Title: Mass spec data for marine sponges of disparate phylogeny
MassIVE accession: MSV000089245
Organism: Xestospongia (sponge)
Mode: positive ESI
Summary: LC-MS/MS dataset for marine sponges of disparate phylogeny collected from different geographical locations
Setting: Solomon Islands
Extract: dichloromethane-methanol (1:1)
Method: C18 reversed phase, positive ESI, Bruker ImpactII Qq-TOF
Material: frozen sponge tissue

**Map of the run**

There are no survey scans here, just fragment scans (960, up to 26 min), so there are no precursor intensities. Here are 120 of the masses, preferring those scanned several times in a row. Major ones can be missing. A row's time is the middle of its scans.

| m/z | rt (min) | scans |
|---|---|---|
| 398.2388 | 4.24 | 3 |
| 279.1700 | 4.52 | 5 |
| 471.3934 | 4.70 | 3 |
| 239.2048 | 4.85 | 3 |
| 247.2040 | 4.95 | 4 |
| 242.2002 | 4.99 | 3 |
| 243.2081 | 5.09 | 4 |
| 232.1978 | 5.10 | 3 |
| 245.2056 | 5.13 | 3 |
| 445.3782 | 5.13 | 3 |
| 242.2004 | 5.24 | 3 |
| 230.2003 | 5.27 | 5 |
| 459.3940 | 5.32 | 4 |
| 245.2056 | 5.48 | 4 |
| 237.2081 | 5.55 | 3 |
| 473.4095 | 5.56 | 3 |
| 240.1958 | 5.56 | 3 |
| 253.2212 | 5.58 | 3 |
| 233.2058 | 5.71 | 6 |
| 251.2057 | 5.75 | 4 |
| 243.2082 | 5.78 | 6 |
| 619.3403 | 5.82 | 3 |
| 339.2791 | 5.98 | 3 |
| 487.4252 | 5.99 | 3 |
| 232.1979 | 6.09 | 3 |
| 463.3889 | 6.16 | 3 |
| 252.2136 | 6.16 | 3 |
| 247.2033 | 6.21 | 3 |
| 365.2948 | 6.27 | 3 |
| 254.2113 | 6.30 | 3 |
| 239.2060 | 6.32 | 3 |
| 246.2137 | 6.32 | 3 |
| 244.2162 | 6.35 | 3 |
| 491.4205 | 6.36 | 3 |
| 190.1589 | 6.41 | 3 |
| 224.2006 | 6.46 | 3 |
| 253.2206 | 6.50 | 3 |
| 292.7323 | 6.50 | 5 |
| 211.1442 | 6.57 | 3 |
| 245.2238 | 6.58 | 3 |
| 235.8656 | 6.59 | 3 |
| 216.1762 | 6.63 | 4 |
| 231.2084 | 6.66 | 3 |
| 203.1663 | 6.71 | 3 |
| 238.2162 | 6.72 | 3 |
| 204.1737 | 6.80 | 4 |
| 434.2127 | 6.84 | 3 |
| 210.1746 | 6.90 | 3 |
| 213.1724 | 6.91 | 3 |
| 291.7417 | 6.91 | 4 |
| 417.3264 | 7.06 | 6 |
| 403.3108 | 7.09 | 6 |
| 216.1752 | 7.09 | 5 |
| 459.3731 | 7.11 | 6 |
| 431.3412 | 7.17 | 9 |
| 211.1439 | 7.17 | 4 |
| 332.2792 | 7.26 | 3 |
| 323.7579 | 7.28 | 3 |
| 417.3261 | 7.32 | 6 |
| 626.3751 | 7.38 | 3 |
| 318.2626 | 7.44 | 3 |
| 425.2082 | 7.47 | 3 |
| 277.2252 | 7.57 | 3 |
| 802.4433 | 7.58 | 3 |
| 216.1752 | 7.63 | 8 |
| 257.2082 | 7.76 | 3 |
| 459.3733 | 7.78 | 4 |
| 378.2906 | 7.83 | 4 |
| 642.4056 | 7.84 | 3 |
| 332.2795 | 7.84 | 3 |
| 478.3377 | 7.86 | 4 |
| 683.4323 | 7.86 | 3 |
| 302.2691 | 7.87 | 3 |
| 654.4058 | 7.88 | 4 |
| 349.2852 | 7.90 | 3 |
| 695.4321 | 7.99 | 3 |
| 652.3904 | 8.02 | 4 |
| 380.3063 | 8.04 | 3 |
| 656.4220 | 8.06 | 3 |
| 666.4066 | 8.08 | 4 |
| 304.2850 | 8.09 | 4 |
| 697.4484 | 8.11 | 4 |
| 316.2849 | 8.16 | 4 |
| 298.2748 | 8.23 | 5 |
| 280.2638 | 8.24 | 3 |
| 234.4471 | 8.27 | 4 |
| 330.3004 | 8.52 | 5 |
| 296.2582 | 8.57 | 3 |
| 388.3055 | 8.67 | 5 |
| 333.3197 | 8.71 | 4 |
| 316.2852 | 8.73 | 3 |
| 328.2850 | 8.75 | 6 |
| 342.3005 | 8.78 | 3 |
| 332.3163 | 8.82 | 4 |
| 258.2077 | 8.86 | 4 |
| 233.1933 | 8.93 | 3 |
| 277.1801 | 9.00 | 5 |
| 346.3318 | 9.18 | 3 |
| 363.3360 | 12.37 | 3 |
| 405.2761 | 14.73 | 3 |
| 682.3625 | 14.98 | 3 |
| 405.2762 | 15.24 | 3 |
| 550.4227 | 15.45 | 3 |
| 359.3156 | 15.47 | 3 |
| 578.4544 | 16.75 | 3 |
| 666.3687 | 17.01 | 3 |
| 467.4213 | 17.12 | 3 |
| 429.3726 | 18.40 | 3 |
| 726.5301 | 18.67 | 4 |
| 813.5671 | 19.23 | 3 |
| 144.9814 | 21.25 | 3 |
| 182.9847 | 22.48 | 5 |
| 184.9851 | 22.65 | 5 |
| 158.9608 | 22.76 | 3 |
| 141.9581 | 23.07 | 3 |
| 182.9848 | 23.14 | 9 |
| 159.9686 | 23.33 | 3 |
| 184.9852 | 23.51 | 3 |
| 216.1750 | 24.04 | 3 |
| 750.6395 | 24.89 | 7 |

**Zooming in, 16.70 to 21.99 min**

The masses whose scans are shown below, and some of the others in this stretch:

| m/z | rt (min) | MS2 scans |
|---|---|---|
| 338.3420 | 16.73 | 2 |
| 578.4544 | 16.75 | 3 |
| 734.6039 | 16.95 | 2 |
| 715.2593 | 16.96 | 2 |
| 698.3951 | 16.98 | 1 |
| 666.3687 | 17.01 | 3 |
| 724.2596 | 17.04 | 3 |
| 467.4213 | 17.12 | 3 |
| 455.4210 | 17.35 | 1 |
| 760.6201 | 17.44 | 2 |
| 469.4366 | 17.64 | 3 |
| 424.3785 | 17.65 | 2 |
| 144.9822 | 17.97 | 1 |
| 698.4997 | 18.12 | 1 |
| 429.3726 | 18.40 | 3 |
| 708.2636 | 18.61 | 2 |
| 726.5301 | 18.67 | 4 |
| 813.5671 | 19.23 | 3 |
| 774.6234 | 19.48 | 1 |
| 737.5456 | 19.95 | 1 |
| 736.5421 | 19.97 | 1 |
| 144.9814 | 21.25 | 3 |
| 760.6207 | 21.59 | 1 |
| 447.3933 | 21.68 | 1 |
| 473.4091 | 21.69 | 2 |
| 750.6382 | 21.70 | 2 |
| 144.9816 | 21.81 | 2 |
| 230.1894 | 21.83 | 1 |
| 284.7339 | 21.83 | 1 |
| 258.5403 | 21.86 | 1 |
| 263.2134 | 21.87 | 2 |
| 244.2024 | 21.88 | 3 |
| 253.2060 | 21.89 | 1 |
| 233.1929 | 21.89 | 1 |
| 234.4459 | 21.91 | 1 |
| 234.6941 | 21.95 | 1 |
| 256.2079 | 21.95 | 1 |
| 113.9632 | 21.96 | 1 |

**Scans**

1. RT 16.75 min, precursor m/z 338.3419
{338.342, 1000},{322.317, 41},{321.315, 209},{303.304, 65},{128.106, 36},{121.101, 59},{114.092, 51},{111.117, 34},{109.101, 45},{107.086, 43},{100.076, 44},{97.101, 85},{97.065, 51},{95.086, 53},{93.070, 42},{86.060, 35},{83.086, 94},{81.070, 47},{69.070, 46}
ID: Level 3: C22H43NO | [M+H]+ | FA 22:1 amide or isomer. Belongs to fatty acid amide.
Peaks: m/z 338.342 C22H44NO+ (precursor); m/z 321.315 C22H41O+; m/z 303.304 C22H39+; m/z 121.101 C9H13+; m/z 114.092 C6H12NO+; m/z 111.117 C8H15+; m/z 109.101 C8H13+; m/z 107.086 C8H11+; m/z 100.076 C5H10NO+; m/z 97.101 C7H13+; m/z 95.086 C7H11+; m/z 93.070 C7H9+; m/z 83.086 C6H11+; m/z 81.070 C6H9+; m/z 69.070 C5H9+

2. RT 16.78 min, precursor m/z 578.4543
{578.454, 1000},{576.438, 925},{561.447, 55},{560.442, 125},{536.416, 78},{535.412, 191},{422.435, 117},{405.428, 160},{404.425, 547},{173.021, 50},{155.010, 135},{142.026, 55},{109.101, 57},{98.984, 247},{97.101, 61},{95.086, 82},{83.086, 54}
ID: The ion is C31H65NO6P+. Likely class: Glycerophospholipids.
Peaks: m/z 578.454 C31H65NO6P+ (precursor); m/z 560.442 C31H63NO5P+; m/z 535.412 C29H60O6P+; m/z 422.435 C28H56NO+; m/z 404.425 C28H54N+; m/z 173.021 C3H10O6P+; m/z 155.010 C3H8O5P+; m/z 142.026 C2H9NO4P+; m/z 109.101 C8H13+; m/z 98.984 H4O4P+; m/z 97.101 C7H13+; m/z 95.086 C7H11+; m/z 83.086 C6H11+

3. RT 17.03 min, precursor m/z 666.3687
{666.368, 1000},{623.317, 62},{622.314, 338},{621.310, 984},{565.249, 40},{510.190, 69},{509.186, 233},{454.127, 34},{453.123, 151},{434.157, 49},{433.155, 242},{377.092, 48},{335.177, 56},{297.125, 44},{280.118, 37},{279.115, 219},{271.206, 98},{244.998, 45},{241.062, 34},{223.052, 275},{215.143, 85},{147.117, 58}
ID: Losses from the precursor: C2H7N to 621.310. Small ions: 147.117 C11H15+.

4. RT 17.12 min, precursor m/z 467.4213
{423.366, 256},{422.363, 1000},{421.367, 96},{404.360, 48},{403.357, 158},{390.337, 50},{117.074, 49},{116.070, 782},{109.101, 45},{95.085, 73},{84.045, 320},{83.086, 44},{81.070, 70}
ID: Tentative composition C28H55N2O3+.
Peaks: m/z 422.363 C26H48NO3+; m/z 421.367 C27H49O3+; m/z 403.357 C27H47O2+; m/z 390.337 C25H44NO2+; m/z 116.070 C5H10NO2+; m/z 109.101 C8H13+; m/z 95.085 C7H11+; m/z 84.045 C4H6NO+; m/z 83.086 C6H11+; m/z 81.070 C6H9+

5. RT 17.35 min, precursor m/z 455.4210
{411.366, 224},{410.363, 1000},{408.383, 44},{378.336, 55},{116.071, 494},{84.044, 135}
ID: Formula candidates: C27H55N2O3+, score 0.47. Losses from the precursor: C2H7N to 410.363. Small ions: 116.071 C5H10NO2+, 84.044 C4H6NO+.

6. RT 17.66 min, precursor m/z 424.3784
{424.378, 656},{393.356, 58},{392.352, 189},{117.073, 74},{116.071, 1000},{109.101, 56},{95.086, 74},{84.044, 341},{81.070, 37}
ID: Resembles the [M+H]+ spectrum of Val-C21:0 (CCCCCCCCCCCCCCCCCCCCC(=O)NC(C(=O)O)C(C)C, m/z 426.3942); the precursor differs by -H2. Likely C26H49NO3, observed as [M+H]+. The formula is firmer than the structure.
Peaks: m/z 424.378 C26H50NO3+ (precursor); m/z 116.071 C5H10NO2+; m/z 109.101 C8H13+; m/z 95.086 C7H11+; m/z 81.070 C6H9+

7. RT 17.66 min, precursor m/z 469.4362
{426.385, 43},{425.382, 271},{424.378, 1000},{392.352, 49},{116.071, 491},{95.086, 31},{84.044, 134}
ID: Formula candidates: C28H57N2O3+, score 0.29. Losses from the precursor: C2H7N to 424.378. Small ions: 116.071 C5H10NO2+, 84.044 C4H6NO+.

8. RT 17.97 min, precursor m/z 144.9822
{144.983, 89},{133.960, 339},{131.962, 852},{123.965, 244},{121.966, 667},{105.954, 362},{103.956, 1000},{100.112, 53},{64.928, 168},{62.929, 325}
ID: Reads as inorganic or metal-containing ion.

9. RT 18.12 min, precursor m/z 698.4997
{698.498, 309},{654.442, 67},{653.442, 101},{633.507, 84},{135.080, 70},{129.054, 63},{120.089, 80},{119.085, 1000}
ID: Losses from the precursor: C2H7N to 653.442. Small ions: 119.085 C9H11+.

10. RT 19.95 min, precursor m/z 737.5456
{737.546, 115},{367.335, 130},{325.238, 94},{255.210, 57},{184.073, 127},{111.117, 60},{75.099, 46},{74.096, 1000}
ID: Tentative composition C41H79NaO7P+. This ion alone may not settle the call. Much of the strong signal is not assigned to this ion.

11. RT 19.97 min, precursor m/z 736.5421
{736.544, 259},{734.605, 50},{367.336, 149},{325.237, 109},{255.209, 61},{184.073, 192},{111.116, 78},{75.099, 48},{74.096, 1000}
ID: Formula candidates: C39H79NO9P+, score 0.17. Small ions: 111.116 C8H15+, 74.096 C4H12N+.

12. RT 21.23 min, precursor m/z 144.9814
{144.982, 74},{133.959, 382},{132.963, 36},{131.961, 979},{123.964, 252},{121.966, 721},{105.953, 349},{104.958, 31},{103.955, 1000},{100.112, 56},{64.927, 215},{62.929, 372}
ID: Reads as inorganic or metal-containing ion.

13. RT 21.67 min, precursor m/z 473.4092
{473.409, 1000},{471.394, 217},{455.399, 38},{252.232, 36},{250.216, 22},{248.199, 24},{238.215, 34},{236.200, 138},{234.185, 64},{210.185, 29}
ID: Ion C30H53N2O2+, likely [M+H]+ of C30H52N2O2; structure open.
Structure candidates for C30H52N2O2 [M+H]+, most likely first: CC1CN2CCCC3CCCCCCC4OC5C(CCCCCC(C1=O)C32)CCCN5CC4C (0.22); none of these (0.78)
Peaks: m/z 473.409 C30H53N2O2+ (precursor); m/z 455.399 C30H51N2O+; m/z 252.232 C16H30NO+; m/z 250.216 C16H28NO+; m/z 248.199 C16H26NO+; m/z 238.215 C15H28NO+; m/z 236.200 C15H26NO+; m/z 234.185 C15H24NO+; m/z 210.185 C13H24NO+

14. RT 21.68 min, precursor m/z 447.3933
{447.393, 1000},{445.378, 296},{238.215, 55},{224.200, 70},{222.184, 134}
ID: The ion is C28H51N2O2+.

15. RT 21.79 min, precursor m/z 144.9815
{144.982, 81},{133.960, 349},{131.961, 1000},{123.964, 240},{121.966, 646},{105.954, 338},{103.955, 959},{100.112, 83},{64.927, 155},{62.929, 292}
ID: Reads as inorganic or metal-containing ion.

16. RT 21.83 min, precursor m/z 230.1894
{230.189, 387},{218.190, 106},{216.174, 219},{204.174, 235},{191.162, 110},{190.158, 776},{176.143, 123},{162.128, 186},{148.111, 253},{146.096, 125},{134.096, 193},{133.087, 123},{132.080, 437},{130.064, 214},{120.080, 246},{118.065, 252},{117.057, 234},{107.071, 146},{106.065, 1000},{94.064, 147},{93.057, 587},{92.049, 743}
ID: The ion is C16H24N+.
Peaks: m/z 118.065 C8H8N+; m/z 106.065 C7H8N+; m/z 94.064 C6H8N+; m/z 92.049 C6H6N+

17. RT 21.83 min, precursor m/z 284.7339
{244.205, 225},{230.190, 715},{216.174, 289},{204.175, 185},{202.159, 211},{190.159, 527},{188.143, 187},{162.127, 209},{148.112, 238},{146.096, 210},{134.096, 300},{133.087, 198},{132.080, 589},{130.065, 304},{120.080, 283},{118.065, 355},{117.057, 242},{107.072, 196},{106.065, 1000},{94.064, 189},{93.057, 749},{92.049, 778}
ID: Not annotated.

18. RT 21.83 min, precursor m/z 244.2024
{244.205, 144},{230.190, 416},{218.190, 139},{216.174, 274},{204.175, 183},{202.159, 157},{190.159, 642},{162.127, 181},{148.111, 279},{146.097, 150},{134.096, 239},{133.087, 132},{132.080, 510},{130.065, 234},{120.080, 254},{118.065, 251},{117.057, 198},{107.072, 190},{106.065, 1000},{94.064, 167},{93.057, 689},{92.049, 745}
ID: No confident match or formula.

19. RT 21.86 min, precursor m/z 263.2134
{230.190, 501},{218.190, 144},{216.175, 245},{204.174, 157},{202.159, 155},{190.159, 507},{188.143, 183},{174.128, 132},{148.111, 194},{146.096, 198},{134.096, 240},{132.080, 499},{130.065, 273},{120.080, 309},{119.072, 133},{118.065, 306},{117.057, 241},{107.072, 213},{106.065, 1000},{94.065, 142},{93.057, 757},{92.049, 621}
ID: Formula candidates: C16H27N2O+, score 0.14. Small ions: 118.065 C8H8N+, 106.065 C7H8N+, 94.065 C6H8N+, 92.049 C6H6N+.

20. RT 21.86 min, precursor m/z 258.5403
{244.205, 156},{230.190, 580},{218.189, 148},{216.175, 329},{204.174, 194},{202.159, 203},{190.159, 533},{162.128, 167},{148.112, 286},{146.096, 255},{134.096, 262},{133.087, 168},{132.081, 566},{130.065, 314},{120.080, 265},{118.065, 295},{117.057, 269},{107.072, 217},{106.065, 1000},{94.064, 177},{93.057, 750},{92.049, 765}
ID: Unknown.

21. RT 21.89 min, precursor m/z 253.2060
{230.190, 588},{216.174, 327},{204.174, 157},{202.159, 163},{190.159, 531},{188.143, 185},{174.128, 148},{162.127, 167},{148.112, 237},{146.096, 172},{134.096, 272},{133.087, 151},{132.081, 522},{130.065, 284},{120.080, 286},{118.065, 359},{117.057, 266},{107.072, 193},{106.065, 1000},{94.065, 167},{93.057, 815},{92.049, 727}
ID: No annotation.

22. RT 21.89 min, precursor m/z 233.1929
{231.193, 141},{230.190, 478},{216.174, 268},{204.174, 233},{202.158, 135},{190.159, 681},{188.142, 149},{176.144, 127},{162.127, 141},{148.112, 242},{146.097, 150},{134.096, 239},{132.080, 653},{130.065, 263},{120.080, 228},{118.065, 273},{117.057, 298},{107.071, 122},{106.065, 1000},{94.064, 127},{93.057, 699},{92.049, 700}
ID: No confident match or formula.

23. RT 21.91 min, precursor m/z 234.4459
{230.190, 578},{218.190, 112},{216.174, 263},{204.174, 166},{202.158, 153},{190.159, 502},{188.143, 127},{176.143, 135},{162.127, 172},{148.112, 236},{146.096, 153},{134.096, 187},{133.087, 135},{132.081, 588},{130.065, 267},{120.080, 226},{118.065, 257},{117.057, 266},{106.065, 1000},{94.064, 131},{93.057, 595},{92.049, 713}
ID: No confident match or formula.

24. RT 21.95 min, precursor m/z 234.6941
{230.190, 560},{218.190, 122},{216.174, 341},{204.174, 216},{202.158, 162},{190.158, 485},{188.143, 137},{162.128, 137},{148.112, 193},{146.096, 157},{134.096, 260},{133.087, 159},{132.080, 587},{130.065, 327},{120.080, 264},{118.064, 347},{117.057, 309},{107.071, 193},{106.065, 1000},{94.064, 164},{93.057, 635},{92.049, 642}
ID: No annotation.

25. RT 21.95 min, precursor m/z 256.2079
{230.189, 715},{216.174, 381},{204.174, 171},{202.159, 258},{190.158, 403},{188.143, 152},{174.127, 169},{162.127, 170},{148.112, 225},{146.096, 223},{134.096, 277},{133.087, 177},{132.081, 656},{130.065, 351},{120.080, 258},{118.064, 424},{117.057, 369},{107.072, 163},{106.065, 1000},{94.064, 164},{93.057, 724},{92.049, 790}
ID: Ion C18H26N+, likely [M+H]+ of C18H25N; structure open.
Peaks: m/z 118.064 C8H8N+; m/z 106.065 C7H8N+; m/z 94.064 C6H8N+; m/z 92.049 C6H6N+

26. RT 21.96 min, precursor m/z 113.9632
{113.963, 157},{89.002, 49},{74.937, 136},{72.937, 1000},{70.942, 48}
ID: Reads as inorganic or metal-containing ion.

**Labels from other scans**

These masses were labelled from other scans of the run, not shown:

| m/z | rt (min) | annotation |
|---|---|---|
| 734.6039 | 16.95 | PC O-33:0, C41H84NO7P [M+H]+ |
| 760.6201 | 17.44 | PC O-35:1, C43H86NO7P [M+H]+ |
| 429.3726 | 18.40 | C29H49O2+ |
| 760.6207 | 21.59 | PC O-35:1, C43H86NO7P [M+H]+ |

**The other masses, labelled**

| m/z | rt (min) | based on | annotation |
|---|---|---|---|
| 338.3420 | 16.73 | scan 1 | tentatively FA 22:1 amide or an isomer, C22H43NO [M+H]+, usually a lab contaminant |
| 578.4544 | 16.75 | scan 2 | C31H65NO6P+ |
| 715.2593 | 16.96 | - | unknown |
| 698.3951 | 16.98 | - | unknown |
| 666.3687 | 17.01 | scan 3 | unknown |
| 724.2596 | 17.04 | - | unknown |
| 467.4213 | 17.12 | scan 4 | tentatively C28H55N2O3+ |
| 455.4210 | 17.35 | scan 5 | unknown |
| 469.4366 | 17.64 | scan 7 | unknown |
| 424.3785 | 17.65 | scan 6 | probably C26H49NO3 [M+H]+ |
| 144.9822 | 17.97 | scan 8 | probably an inorganic or metal-containing ion |
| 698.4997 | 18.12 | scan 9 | unknown |
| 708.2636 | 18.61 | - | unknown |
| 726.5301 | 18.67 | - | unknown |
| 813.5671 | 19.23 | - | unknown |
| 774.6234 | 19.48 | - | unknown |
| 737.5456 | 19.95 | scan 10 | tentatively C41H79NaO7P+ (the spectrum may be mixed) |
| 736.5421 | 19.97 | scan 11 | unknown |
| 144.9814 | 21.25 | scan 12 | probably an inorganic or metal-containing ion |
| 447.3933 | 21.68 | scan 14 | probably C28H51N2O2+ |
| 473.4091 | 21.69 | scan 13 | probably C30H52N2O2 [M+H]+ |
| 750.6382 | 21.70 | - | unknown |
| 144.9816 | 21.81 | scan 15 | probably an inorganic or metal-containing ion |
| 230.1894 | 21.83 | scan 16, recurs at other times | C16H24N+ (perhaps background, or a peak's tail) |
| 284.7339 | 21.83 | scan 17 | unknown |
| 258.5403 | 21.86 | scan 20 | unknown |
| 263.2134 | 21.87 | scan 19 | unknown |
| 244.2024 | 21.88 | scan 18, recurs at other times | unknown (perhaps background, or a peak's tail) |
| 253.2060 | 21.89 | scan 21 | unknown |
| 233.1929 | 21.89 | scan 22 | unknown |
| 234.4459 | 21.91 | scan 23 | unknown |
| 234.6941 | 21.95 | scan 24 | unknown |
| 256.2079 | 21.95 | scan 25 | probably C18H25N [M+H]+ |
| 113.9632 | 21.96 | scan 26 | probably an inorganic or metal-containing ion |